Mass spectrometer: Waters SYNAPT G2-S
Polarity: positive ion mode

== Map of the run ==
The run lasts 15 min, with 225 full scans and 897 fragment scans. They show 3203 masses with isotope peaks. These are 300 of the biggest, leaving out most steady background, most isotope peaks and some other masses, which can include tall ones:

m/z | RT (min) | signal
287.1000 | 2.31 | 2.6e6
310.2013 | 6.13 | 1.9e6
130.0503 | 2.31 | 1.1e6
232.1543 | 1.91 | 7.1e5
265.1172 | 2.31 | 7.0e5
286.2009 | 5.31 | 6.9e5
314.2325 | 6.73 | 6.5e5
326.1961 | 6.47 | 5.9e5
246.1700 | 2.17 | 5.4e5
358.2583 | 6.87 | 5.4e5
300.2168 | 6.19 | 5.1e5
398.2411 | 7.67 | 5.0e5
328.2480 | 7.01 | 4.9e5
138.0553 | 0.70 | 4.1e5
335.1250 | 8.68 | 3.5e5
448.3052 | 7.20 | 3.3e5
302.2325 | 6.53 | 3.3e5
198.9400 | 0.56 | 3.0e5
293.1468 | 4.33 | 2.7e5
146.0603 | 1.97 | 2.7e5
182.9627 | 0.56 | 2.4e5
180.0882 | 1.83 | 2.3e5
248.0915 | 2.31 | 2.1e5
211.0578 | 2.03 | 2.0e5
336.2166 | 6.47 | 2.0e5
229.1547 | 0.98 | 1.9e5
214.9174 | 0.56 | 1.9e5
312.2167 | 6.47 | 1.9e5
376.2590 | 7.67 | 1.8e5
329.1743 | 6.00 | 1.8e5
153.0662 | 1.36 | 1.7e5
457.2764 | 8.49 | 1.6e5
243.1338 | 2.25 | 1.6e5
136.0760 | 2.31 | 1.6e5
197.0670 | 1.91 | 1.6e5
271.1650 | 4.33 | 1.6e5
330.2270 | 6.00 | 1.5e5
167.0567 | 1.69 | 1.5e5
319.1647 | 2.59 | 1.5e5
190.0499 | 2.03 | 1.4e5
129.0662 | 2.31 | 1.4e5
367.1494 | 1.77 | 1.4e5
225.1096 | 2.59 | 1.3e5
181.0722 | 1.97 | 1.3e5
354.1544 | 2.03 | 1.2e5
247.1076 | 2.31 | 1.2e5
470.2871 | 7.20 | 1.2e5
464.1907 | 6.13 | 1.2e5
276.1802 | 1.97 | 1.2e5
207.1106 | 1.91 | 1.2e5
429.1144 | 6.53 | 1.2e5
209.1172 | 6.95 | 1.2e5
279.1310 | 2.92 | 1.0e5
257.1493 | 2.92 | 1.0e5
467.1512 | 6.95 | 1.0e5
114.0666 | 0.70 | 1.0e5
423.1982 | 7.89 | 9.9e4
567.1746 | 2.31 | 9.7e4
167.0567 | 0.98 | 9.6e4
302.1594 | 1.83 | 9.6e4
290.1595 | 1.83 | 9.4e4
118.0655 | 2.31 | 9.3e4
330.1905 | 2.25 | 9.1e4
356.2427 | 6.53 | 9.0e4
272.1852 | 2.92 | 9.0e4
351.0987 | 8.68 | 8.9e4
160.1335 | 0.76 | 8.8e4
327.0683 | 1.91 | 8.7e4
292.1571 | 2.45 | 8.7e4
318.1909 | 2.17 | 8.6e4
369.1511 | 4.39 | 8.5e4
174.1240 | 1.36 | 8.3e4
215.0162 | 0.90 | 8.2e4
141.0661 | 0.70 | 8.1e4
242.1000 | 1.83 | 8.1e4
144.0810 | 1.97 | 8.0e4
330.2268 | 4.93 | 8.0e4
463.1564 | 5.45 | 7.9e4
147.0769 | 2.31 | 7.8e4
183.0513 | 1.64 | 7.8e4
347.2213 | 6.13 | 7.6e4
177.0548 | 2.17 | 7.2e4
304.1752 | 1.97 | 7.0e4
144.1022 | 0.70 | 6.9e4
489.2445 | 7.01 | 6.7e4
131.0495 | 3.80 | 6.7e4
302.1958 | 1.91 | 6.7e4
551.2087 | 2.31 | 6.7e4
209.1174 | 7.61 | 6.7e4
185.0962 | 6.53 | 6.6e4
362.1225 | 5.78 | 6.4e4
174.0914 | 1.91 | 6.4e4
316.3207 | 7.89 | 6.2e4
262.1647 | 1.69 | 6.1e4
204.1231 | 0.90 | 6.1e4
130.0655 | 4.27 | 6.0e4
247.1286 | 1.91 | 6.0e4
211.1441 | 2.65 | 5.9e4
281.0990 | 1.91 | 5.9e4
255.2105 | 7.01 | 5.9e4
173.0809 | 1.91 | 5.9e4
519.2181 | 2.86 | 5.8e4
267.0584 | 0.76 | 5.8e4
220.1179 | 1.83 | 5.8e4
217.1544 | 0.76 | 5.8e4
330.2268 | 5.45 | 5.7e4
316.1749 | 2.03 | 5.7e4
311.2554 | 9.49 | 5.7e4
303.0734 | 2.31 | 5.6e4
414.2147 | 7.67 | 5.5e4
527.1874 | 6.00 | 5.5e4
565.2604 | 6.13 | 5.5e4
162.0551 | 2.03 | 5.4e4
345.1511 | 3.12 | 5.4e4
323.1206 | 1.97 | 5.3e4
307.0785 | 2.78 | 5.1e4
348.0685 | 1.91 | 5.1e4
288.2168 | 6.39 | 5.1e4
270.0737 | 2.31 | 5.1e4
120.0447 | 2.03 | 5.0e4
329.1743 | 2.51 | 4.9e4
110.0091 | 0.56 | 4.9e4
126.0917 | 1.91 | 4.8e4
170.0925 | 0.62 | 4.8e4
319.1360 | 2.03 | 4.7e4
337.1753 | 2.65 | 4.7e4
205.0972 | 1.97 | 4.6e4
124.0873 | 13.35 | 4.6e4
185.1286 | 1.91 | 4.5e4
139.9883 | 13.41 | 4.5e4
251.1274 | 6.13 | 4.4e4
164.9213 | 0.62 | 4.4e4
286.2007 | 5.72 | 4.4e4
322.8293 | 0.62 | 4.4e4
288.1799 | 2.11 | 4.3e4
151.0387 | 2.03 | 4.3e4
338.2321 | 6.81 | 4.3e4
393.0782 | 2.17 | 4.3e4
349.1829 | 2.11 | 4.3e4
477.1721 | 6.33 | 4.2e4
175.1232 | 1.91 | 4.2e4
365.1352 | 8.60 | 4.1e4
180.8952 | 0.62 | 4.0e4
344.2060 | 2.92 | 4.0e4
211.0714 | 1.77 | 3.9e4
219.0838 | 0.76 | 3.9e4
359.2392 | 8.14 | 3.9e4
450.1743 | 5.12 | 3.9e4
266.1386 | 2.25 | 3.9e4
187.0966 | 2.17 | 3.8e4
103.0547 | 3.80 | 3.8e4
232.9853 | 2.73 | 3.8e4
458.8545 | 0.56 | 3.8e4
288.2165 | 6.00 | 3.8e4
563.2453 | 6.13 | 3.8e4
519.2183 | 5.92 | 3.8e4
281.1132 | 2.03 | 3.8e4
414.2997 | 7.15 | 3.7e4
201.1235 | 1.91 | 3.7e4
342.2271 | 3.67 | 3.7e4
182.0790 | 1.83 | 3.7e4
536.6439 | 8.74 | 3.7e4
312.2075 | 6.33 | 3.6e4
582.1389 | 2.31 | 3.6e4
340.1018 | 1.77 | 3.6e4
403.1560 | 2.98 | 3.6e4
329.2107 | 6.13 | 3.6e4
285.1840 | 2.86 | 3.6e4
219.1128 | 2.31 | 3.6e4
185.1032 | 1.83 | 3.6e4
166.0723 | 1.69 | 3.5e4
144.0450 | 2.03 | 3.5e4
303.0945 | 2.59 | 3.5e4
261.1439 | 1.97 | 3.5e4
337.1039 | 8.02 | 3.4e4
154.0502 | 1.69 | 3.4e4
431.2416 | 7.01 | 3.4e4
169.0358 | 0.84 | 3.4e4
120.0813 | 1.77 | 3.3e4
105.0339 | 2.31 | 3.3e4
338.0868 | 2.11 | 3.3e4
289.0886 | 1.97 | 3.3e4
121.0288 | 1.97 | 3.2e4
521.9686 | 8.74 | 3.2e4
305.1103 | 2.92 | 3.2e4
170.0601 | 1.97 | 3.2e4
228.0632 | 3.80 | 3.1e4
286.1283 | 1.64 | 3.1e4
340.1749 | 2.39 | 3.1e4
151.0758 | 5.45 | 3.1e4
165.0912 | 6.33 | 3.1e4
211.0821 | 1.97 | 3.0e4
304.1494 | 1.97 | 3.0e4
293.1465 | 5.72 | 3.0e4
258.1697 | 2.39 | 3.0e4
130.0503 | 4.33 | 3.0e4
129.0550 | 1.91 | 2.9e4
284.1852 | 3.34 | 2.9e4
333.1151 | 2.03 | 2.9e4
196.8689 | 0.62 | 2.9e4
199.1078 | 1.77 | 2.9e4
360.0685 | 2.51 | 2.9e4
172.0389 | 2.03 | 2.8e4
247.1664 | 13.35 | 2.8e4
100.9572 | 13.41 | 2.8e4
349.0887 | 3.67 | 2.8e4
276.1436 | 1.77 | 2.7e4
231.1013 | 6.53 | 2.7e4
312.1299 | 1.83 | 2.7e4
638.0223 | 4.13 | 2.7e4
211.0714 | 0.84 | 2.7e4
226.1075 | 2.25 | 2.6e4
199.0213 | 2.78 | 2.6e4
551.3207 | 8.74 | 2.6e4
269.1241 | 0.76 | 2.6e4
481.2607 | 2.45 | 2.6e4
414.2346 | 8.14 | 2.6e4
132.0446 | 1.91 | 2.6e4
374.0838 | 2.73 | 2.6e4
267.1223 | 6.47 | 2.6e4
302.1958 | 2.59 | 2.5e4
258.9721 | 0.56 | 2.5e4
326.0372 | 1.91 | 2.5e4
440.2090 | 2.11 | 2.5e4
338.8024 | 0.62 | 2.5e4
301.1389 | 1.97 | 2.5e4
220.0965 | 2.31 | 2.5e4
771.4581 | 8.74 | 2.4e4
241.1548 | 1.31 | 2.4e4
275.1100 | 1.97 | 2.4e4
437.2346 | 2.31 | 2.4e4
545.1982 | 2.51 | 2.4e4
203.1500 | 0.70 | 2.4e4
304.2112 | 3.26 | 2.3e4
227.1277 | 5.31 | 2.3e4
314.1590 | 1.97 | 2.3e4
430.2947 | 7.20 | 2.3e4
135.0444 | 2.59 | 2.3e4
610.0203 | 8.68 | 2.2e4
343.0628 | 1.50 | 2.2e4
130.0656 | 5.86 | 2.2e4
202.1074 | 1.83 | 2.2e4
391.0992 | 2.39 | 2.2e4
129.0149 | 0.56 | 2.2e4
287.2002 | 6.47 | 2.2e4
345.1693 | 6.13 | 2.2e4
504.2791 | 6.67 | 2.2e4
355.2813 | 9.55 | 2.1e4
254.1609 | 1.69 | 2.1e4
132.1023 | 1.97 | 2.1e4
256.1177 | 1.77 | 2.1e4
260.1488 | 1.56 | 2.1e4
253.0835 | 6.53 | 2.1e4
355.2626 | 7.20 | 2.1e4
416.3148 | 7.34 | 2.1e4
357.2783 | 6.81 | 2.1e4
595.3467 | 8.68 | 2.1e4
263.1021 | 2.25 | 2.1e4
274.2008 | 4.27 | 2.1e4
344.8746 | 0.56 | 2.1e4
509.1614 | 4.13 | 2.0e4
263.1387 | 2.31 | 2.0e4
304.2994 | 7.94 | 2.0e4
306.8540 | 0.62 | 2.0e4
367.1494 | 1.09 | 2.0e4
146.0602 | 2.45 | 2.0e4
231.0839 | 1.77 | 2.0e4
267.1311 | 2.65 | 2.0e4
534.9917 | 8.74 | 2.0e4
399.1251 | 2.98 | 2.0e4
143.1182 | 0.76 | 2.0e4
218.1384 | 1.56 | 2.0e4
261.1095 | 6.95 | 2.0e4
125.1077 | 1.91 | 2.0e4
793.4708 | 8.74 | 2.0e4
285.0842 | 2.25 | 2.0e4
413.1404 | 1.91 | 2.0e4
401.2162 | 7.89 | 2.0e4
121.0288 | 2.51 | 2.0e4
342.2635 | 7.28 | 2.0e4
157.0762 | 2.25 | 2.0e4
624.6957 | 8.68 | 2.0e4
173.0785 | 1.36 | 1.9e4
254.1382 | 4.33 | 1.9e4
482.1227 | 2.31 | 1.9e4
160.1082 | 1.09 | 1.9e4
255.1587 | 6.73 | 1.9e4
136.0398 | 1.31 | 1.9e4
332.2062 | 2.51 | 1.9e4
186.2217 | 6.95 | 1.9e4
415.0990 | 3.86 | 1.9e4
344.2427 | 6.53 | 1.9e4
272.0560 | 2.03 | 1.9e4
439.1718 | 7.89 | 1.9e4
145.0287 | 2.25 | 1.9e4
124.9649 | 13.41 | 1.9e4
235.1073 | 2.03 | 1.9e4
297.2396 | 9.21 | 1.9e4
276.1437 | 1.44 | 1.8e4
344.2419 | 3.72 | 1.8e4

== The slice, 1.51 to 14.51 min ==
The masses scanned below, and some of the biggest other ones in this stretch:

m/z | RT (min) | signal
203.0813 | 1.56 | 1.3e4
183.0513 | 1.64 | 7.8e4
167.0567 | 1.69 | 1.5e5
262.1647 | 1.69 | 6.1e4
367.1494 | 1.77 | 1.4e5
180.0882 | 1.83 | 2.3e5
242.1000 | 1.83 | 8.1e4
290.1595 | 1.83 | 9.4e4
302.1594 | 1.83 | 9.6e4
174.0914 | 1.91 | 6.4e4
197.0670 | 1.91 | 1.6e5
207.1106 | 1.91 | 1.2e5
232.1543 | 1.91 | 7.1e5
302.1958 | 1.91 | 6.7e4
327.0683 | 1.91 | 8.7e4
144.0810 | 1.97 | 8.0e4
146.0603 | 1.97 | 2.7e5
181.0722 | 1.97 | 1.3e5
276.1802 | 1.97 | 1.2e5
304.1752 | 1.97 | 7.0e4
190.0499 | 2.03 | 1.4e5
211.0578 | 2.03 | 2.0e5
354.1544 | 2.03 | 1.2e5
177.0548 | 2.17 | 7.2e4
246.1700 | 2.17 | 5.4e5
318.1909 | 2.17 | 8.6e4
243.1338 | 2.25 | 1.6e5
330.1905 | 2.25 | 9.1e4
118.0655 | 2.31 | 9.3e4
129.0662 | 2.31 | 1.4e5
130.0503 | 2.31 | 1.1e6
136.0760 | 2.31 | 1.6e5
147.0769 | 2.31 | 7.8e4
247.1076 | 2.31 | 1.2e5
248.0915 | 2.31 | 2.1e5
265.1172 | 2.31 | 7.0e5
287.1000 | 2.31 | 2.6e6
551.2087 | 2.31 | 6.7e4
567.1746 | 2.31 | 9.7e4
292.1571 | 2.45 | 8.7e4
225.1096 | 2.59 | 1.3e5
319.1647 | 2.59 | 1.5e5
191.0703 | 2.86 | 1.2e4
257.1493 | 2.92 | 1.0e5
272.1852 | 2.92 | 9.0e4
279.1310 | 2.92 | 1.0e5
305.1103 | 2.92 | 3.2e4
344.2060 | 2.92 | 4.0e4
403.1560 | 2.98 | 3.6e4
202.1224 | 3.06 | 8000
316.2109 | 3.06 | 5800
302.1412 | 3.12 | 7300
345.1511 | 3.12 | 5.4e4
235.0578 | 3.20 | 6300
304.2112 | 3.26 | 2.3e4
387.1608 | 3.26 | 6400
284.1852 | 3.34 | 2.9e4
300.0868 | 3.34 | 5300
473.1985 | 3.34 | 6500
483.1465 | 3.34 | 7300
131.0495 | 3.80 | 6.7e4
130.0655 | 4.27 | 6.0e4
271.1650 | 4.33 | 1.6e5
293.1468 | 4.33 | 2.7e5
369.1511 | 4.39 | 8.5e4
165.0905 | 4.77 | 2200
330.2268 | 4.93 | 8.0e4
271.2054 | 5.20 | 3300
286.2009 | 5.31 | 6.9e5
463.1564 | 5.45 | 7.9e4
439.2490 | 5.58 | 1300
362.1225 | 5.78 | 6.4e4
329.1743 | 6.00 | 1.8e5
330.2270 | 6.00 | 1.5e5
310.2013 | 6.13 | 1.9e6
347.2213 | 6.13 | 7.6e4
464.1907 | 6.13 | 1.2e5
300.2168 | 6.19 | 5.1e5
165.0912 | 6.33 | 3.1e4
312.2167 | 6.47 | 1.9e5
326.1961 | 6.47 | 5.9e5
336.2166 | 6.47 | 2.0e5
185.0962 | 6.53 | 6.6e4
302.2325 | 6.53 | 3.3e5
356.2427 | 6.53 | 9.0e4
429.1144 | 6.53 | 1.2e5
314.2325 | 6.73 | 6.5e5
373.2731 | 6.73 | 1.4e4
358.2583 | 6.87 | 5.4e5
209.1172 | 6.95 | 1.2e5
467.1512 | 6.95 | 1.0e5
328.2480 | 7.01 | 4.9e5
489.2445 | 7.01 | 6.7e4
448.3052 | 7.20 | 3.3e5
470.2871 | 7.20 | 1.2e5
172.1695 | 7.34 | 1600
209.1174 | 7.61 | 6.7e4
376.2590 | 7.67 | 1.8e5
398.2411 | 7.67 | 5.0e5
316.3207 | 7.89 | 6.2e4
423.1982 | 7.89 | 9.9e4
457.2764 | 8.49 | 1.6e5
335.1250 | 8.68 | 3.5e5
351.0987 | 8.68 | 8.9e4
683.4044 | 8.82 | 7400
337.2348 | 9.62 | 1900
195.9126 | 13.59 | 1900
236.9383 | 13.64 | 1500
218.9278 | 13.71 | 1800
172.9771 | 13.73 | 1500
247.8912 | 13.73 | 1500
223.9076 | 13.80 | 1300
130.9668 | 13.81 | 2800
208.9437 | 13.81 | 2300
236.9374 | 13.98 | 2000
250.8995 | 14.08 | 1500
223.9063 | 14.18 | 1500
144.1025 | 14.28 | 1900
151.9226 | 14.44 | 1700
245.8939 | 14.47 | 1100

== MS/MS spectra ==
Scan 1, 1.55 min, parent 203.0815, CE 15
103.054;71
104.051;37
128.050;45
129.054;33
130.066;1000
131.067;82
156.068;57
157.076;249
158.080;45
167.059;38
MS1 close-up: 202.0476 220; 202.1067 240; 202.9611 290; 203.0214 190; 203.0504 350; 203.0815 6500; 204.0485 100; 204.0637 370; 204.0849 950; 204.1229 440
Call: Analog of 2-Phenyl-1H-imidazole-4-carboxylic acid (O=C(O)c1cnc(-c2ccccc2)[nH]1); mass difference +14.0157, +CH2. Formula C11H10N2O2, [M+H]+. The formula is firmer than the structure.
Fragment ions: 103.054 C8H7+; 104.051 C7H6N+ (C4H5NO2 lost); 128.050 C9H6N+ (C2H5NO2 lost); 130.066 C9H8N+ (C2H3NO2 lost); 157.076 C10H9N2+ (CH2O2 lost)

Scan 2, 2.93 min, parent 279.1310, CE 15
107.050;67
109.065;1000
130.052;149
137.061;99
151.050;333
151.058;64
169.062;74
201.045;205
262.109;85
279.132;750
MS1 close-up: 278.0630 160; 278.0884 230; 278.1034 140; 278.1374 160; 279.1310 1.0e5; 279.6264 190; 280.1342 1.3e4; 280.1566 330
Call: Best ion formula, uncertain: C12H20N2NaO4+. This ion alone may not settle the call. Estimated probability 0.77.
Fragment ions: 107.050 C7H7O+; 109.065 C7H9O+; 137.061 C8H9O2+; 151.050 C7H7N2O2+; 279.132 C12H20N2NaO4+ (precursor)

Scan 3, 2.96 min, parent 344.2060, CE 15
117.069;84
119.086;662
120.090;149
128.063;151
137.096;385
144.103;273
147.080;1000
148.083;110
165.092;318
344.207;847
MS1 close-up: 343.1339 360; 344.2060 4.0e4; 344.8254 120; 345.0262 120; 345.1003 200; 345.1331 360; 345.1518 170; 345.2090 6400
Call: A weak lead: CAR 10:2;O2, C17H29NO6, [M+H]+. This scan alone may not settle the call. Estimated probability 0.57.
Fragment ions: 117.069 C9H9+; 119.086 C9H11+; 137.096 C9H13O+; 144.103 C7H14NO2+; 147.080 C10H11O+; 165.092 C10H13O2+; 344.207 C17H30NO6+ (precursor)

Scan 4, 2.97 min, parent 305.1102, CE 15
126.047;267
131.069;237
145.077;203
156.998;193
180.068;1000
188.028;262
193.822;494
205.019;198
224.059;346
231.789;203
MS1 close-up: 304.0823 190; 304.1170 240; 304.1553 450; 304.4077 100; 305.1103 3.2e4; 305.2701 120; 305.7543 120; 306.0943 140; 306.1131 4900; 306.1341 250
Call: No confident formula. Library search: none.

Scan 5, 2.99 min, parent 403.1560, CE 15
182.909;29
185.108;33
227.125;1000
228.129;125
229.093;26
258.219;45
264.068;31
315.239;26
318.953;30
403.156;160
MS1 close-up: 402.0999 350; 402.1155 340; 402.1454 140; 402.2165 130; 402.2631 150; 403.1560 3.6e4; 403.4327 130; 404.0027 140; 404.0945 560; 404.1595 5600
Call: Composition C16H28NaO10+; not identified further. This scan alone may not settle the call. Estimated probability 0.93.
Fragment ions: 227.125 C10H20NaO4+; 403.156 C16H28NaO10+ (precursor)

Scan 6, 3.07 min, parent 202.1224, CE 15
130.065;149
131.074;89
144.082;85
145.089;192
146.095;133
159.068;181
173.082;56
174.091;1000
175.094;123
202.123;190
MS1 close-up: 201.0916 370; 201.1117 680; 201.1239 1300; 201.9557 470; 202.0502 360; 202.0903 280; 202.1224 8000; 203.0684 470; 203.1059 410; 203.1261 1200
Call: Composition C13H16NO+; not identified further. Estimated probability 1.00.
Fragment ions: 130.065 C9H8N+ (C4H8O lost); 144.082 C10H10N+ (C3H6O lost); 146.095 C10H12N+ (C3H4O lost); 174.091 C11H12NO+ (C2H4 lost); 202.123 C13H16NO+ (precursor)

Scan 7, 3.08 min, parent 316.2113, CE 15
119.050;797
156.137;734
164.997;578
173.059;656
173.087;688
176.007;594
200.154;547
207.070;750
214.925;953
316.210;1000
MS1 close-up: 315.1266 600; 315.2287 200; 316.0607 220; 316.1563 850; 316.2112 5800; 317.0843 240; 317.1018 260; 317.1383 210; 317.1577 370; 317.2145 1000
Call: Best ion formula, uncertain: C16H30NO5+. This scan alone may not settle the call. Much of the strong signal is not assigned to this ion.

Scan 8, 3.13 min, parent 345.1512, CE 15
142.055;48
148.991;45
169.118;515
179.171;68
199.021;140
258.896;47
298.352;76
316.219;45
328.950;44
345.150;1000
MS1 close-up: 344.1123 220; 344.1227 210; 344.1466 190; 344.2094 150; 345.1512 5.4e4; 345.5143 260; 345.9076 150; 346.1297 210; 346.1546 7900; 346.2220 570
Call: Best ion formula, uncertain: C14H26NaO8+.

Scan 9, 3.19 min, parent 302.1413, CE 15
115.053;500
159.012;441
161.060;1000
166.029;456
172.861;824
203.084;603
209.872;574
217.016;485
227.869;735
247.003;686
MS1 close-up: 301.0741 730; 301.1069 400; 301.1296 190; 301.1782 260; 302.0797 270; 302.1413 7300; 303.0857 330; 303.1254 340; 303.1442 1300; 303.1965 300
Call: Best ion formula, uncertain: C17H20NO4+. This scan alone may not settle the call. Much of the strong signal is not assigned to this ion.

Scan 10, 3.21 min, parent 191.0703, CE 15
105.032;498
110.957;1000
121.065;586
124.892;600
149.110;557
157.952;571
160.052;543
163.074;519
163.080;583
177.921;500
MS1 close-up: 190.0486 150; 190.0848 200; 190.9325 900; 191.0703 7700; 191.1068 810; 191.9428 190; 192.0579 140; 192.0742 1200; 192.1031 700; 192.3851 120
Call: Best ion formula, uncertain: C11H11O3+. This scan alone may not settle the call. Much of the strong signal is not assigned to this ion.

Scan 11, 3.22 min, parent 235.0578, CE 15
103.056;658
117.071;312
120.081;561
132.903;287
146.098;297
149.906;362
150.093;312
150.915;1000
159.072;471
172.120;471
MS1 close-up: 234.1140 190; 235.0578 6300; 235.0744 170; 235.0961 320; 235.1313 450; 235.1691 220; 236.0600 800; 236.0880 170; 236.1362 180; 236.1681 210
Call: No confident formula. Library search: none.

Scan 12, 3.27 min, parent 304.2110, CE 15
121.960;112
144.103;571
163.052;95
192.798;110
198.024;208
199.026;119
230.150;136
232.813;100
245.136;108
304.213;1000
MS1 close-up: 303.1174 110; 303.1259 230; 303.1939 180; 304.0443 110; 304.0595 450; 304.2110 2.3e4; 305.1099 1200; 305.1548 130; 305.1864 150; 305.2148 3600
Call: Best ion formula, uncertain: C15H30NO5+. This scan alone may not settle the call.

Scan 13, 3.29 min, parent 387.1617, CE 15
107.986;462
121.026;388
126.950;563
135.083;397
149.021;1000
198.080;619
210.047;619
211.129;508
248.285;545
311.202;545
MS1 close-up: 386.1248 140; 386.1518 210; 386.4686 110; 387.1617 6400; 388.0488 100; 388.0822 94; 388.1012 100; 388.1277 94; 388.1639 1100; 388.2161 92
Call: Composition C16H28NaO9+; not identified further. This scan alone may not settle the call. Much of the strong signal is not assigned to this ion.

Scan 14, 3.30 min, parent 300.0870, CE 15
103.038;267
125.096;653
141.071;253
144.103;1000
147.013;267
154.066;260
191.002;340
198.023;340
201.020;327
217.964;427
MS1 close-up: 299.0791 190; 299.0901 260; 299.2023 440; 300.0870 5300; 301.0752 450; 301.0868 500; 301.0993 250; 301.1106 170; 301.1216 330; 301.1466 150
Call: By mass alone: 144.103 C7H14NO2+, 141.071 C11H9+. No confident formula. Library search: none.

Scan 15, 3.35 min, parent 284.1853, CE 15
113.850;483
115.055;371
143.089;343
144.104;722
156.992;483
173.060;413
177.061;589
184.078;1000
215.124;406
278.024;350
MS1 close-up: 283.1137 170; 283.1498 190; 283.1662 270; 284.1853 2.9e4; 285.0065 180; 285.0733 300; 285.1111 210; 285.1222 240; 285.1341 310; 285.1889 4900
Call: Best ion formula, uncertain: C15H26NO4+. This scan alone may not settle the call. Much of the strong signal is not assigned to this ion.

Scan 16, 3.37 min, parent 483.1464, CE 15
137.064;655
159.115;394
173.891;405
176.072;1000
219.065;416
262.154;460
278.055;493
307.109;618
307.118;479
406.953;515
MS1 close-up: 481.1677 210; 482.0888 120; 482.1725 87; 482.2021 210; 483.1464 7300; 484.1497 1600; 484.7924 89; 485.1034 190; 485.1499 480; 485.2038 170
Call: Best ion formula, uncertain: C20H28NaO12+. This scan alone may not settle the call.

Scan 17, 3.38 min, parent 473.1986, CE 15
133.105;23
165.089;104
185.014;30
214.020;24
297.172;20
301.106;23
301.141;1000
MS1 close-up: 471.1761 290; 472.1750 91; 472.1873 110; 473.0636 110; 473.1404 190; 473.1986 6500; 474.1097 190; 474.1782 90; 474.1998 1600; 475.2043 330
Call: Best ion formula, uncertain: C20H34NaO11+. This scan alone may not settle the call.

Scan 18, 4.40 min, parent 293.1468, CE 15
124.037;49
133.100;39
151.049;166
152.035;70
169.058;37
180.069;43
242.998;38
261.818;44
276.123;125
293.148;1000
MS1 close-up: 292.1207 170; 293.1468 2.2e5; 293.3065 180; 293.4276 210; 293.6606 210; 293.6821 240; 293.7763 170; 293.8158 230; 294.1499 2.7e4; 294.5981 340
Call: Composition C13H22N2NaO4+; not identified further. Estimated probability 0.93.
Fragment ions: 124.037 C4H7NNaO2+; 152.035 C7H6NO3+; 169.058 C5H10N2NaO3+; 276.123 C13H19NNaO4+ (NH3 lost); 293.148 C13H22N2NaO4+ (precursor)

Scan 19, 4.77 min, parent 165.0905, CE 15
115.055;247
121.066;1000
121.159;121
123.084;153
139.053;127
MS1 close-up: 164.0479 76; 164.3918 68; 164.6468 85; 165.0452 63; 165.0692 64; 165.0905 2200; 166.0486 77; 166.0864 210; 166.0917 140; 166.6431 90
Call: Composition C10H13O2+; not identified further. Estimated probability 0.91.
Possible structures for C10H12O2 [M+H]+ (probability): spiro[1,3-dioxolane-2,3'-2,6-dihydro-1H-pentalene], C1=CC2=C(C1)CCC21OCCO1, p=0.09; 1-(3-ethenylphenoxy)ethanol, C=Cc1cccc(OC(C)O)c1, p=0.06; Anethole oxide, COc1ccc(C2OC2C)cc1, p=0.05; something else, p=0.80
Fragment ions: 115.055 C9H7+; 121.066 C8H9O+ (C2H4O lost)

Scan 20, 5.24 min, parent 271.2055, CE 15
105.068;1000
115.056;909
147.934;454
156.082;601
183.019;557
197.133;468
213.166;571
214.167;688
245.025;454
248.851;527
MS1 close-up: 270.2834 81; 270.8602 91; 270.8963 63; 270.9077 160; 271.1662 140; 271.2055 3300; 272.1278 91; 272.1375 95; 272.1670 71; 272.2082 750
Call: No confident formula. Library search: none.

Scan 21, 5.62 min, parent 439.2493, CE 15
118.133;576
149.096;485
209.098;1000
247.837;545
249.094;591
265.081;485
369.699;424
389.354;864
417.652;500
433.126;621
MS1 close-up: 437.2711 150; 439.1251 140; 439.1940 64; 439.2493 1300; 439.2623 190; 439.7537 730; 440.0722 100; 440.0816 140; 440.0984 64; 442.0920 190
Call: By mass alone: 118.133 C5H16N3+. No confident formula. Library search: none. The spectrum may be mixed.

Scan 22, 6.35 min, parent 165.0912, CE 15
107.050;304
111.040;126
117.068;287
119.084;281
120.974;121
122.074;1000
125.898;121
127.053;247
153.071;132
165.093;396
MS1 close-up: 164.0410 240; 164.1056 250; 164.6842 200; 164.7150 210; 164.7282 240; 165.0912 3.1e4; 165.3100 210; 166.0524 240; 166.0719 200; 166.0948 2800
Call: Composition C10H13O2+; not identified further. Estimated probability 0.97.
Possible structures for C10H12O2 [M+H]+ (probability): Thymoquinone, CC1=CC(=O)C(C(C)C)=CC1=O, p=0.07; 3,7,7-Trimethyl-bicyclo[4.1.0]hept-3-ene-2,5-dione, CC1=CC(=O)C2C(C1=O)C2(C)C, p=0.06; (3,4,5-trimethylphenyl) formate, Cc1cc(OC=O)cc(C)c1C, p=0.05; something else, p=0.82
Fragment ions: 107.050 C7H7O+ (C3H6O lost); 119.084 C9H11+ (CH2O2 lost); 165.093 C10H13O2+ (precursor)

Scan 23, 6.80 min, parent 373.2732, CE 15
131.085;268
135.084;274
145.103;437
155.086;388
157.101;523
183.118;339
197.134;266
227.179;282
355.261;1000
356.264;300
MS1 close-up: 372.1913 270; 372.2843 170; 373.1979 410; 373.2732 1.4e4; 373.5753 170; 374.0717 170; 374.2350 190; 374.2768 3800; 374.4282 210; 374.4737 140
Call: Composition C24H37O3+; not identified further. Estimated probability 0.98. Class: Steroids and steroid derivatives.
Fragment ions: 131.085 C10H11+; 145.103 C11H13+; 155.086 C12H11+; 157.101 C12H13+; 183.118 C14H15+; 197.134 C15H17+; 227.179 C17H23+; 355.261 C24H35O2+ (H2O lost)

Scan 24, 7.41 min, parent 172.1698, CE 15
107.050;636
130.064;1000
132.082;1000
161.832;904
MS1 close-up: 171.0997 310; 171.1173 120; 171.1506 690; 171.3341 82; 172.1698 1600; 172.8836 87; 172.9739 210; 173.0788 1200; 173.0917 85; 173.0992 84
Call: Best ion formula, uncertain: C10H22NO+. Much of the strong signal is not assigned to this ion. The spectrum may be mixed.

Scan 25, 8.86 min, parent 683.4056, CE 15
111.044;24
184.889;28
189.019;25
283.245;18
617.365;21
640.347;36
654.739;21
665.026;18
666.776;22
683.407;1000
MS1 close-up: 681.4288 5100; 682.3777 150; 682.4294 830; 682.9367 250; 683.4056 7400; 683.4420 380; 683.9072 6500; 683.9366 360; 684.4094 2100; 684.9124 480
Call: Reads as multiply charged ion. This ion alone may not settle the call. Estimated probability 0.90. The spectrum may be mixed.

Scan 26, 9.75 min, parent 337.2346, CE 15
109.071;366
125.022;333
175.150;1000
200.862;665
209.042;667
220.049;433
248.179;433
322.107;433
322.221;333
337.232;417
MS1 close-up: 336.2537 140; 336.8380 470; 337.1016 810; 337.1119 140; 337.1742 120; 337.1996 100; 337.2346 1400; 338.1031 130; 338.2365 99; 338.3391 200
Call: Best ion formula, uncertain: C18H34NaO4+. This ion alone may not settle the call. Much of the strong signal is not assigned to this ion. The spectrum may be mixed.

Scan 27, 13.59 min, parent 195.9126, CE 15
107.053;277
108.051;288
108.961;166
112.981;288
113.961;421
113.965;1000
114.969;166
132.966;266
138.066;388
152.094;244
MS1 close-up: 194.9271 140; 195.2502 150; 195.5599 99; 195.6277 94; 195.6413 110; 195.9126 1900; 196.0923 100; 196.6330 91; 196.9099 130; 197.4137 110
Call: Reads as inorganic or metal-containing ion. This scan alone may not settle the call. Estimated probability 0.78. The spectrum may be mixed.

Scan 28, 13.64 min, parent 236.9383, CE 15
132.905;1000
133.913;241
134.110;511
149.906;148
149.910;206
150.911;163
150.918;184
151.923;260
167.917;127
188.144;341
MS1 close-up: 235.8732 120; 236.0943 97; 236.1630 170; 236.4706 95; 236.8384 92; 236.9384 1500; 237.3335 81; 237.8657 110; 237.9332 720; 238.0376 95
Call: Reads as inorganic or metal-containing ion. This scan alone may not settle the call. Estimated probability 0.78.

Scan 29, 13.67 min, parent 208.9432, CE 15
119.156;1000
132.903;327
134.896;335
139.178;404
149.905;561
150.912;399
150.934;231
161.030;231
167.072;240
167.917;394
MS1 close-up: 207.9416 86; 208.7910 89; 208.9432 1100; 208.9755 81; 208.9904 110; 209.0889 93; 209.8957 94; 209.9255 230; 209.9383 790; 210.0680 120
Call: Reads as inorganic or metal-containing ion. This scan alone may not settle the call. Estimated probability 0.78. The spectrum may be mixed.

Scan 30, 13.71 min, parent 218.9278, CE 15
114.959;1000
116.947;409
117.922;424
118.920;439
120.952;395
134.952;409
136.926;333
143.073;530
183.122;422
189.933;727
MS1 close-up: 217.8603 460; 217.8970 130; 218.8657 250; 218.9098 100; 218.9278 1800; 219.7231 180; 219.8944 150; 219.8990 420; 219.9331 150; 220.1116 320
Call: Losses from the precursor: H3PO4 to 120.952. No confident formula. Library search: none.

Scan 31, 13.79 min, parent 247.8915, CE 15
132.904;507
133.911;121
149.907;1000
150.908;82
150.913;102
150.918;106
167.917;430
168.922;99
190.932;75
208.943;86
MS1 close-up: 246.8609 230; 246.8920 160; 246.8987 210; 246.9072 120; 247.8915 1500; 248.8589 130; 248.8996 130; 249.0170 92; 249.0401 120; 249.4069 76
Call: Reads as inorganic or metal-containing ion. Estimated probability 0.80.

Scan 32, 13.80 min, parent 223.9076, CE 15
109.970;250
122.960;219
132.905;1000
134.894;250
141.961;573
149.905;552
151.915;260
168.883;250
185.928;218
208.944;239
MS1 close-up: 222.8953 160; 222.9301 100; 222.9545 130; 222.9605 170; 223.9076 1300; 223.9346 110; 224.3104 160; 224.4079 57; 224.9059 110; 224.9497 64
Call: Reads as inorganic or metal-containing ion. This scan alone may not settle the call. Estimated probability 0.78. The spectrum may be mixed.

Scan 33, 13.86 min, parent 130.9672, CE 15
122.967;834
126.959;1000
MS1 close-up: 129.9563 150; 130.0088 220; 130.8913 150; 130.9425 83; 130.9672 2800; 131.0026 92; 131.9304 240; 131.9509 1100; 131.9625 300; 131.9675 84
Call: Reads as inorganic or metal-containing ion. Estimated probability 0.80.

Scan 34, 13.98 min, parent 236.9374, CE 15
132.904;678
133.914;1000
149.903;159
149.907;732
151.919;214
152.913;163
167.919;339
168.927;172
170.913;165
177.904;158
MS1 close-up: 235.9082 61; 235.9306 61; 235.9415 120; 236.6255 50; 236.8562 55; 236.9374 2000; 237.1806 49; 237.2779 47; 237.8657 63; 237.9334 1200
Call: Reads as inorganic or metal-containing ion. This scan alone may not settle the call. Estimated probability 0.78.

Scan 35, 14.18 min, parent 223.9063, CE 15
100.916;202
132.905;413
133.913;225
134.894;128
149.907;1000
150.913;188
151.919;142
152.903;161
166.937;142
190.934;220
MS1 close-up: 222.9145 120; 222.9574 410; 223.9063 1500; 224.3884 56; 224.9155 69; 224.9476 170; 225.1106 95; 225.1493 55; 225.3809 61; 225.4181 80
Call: Reads as inorganic or metal-containing ion. This scan alone may not settle the call. Estimated probability 0.78.

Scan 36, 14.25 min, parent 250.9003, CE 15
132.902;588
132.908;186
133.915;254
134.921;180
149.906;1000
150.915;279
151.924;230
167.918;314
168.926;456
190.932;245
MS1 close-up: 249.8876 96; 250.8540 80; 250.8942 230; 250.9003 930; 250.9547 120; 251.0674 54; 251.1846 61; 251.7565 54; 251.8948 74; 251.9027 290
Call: Reads as inorganic or metal-containing ion. Estimated probability 0.80. The spectrum may be mixed.

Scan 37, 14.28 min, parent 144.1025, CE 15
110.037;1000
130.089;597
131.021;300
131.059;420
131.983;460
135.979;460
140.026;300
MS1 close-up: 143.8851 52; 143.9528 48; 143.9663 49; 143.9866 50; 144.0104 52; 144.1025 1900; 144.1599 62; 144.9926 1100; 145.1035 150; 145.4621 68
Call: Best ion formula, uncertain: C7H14NO2+. Much of the strong signal is not assigned to this ion.

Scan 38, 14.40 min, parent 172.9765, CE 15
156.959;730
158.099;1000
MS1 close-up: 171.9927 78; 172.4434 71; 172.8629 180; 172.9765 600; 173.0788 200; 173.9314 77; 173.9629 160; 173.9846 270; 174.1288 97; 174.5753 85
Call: Reads as inorganic or metal-containing ion. This scan alone may not settle the call. Estimated probability 0.78. The spectrum may be mixed.

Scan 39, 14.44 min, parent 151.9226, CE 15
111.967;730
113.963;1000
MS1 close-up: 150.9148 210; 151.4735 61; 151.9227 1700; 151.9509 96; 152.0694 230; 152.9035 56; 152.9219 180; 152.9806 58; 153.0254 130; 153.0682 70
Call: Reads as inorganic or metal-containing ion. This scan alone may not settle the call. Estimated probability 0.76.

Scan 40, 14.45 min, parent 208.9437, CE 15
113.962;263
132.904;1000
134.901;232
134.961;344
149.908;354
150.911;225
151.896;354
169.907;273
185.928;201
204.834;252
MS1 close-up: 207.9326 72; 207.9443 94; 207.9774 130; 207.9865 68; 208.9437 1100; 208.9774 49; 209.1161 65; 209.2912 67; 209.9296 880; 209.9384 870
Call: Reads as inorganic or metal-containing ion. This scan alone may not settle the call. Estimated probability 0.78.

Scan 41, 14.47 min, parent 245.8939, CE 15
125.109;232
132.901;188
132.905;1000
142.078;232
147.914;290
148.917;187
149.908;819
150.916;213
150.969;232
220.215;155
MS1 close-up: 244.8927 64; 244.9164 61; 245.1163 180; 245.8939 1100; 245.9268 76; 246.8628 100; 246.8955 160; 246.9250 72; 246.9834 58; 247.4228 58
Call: Reads as inorganic or metal-containing ion. This scan alone may not settle the call. Estimated probability 0.78.

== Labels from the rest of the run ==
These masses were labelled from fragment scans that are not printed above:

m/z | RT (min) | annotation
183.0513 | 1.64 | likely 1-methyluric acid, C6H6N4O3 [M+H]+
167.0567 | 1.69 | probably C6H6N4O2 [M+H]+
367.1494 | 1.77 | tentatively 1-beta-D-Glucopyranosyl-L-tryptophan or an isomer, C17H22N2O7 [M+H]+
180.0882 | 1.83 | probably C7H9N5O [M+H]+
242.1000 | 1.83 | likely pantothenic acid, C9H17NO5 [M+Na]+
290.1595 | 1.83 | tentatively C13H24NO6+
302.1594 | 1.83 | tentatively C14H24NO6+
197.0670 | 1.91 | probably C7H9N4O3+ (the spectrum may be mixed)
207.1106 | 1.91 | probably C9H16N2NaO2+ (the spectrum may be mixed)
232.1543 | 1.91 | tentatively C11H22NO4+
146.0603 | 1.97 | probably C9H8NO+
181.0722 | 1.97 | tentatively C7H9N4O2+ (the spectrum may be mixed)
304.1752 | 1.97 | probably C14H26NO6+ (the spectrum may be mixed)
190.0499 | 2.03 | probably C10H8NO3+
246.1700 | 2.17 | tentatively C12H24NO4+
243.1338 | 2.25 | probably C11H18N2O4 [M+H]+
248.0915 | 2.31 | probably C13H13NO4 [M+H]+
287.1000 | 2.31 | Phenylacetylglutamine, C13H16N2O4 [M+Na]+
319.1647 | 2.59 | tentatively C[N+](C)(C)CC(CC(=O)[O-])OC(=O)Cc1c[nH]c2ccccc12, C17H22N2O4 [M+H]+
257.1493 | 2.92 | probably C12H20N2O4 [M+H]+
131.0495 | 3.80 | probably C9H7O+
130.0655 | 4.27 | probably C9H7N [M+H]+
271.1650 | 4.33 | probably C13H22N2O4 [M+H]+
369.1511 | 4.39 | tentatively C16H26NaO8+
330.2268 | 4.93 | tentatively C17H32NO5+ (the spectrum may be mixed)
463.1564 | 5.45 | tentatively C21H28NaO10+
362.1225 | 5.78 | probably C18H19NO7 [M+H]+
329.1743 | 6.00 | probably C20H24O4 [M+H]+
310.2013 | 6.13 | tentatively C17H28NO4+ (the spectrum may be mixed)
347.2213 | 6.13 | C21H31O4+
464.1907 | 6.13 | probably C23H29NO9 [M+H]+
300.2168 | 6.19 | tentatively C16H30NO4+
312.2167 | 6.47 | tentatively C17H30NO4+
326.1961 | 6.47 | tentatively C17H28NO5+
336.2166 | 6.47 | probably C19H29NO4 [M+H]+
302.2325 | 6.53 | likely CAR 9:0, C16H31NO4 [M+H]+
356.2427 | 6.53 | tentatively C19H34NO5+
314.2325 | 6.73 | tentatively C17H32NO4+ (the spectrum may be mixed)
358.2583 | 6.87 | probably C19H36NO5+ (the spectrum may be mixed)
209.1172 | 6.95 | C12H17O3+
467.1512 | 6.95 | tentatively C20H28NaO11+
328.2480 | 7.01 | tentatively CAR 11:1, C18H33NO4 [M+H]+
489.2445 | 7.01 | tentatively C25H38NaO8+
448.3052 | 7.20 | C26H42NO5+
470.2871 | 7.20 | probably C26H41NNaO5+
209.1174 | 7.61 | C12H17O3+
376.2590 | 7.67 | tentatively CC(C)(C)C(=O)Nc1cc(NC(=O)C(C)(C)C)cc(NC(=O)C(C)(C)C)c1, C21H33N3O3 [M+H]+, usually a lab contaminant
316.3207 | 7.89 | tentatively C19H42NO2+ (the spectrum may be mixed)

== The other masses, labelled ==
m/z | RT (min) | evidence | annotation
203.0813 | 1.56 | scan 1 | probably C11H10N2O2 [M+H]+
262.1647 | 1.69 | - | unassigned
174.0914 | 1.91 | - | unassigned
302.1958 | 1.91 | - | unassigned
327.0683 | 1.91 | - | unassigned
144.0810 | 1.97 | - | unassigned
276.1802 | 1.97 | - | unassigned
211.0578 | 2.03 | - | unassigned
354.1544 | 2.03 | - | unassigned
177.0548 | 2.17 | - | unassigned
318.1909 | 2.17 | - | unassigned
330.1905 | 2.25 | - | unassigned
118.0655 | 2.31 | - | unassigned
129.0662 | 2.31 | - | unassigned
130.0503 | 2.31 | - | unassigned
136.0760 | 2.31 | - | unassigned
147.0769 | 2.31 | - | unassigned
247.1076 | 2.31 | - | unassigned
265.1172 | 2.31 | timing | probably [M+H]+ of the molecule that gives 287.1000 (Phenylacetylglutamine)
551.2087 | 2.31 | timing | probably [2M+Na]+ of the molecule that gives 287.1000 (Phenylacetylglutamine)
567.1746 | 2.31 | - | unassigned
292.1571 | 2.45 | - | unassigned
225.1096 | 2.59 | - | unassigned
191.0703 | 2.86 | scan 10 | tentatively C11H11O3+ (the spectrum may be mixed)
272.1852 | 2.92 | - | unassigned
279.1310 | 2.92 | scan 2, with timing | probably [M+Na]+ of the molecule that gives 257.1493 (C12H20N2O4)
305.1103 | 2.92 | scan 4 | unassigned
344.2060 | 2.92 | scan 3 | tentatively CAR 10:2;O2, C17H29NO6 [M+H]+
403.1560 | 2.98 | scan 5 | probably C16H28NaO10+
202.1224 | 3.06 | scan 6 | C13H16NO+
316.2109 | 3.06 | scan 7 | tentatively C16H30NO5+ (the spectrum may be mixed)
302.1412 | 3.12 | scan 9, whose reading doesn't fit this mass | unassigned
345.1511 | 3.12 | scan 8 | tentatively C14H26NaO8+
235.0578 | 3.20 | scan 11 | unassigned
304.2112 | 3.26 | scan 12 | tentatively C15H30NO5+
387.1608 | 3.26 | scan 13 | probably C16H28NaO9+ (the spectrum may be mixed)
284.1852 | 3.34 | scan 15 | tentatively C15H26NO4+ (the spectrum may be mixed)
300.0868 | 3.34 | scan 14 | unassigned
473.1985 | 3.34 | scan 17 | tentatively C20H34NaO11+
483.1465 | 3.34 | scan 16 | tentatively C20H28NaO12+
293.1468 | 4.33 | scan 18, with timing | probably [M+Na]+ of the molecule that gives 271.1650 (C13H22N2O4)
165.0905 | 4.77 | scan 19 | C10H13O2+
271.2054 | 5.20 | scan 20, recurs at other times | unassigned (perhaps background, or a peak's tail)
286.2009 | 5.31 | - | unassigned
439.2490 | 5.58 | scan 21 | unassigned
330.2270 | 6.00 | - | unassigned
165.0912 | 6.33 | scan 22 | C10H13O2+
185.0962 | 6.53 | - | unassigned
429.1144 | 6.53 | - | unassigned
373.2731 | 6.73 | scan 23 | C24H37O3+
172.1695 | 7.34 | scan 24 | tentatively C10H22NO+ (the spectrum may be mixed)
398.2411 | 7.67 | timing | probably [M+Na]+ of the molecule that gives 376.2590 (C21H33N3O3), usually a lab contaminant
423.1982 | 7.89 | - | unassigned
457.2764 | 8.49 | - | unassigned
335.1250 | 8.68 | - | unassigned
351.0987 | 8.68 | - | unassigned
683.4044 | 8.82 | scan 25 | probably a multiply charged ion, in a PEG-type series, so probably a contaminant
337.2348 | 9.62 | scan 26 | tentatively C18H34NaO4+ (the spectrum may be mixed)
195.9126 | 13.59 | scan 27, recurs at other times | probably an inorganic or metal-containing ion (perhaps background, or a peak's tail)
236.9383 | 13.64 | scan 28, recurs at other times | probably an inorganic or metal-containing ion (perhaps background, or a peak's tail)
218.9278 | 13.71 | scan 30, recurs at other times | unassigned (perhaps background, or a peak's tail)
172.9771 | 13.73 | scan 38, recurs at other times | probably an inorganic or metal-containing ion (perhaps background, or a peak's tail)
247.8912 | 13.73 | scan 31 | probably an inorganic or metal-containing ion
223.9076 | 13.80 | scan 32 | probably an inorganic or metal-containing ion
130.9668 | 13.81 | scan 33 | probably an inorganic or metal-containing ion
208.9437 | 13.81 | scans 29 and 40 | probably an inorganic or metal-containing ion
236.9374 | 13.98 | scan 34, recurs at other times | probably an inorganic or metal-containing ion (perhaps background, or a peak's tail)
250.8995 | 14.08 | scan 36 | probably an inorganic or metal-containing ion
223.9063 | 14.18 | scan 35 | probably an inorganic or metal-containing ion
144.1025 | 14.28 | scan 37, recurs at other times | tentatively C7H14NO2+ (the spectrum may be mixed) (perhaps background, or a peak's tail)
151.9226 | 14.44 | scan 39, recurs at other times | probably an inorganic or metal-containing ion (perhaps background, or a peak's tail)
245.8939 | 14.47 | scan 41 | probably an inorganic or metal-containing ion

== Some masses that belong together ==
- At 2.31 min, 3 masses probably come from one molecule, Phenylacetylglutamine (C13H16N2O4): 287.1000 [M+Na]+, 265.1172 [M+H]+ and 551.2087 [2M+Na]+.
- At 2.92 min, 2 masses probably come from one molecule, C12H20N2O4: 257.1493 [M+H]+ and 279.1310 [M+Na]+.
- At 4.33 min, 2 masses probably come from one molecule, C13H22N2O4: 271.1650 [M+H]+ and 293.1468 [M+Na]+.
- At 7.67 min, 2 masses probably come from one molecule, tentatively CC(C)(C)C(=O)Nc1cc(NC(=O)C(C)(C)C)cc(NC(=O)C(C)(C)C)c1 (C21H33N3O3), usually a lab contaminant: 376.2590 [M+H]+ and 398.2411 [M+Na]+.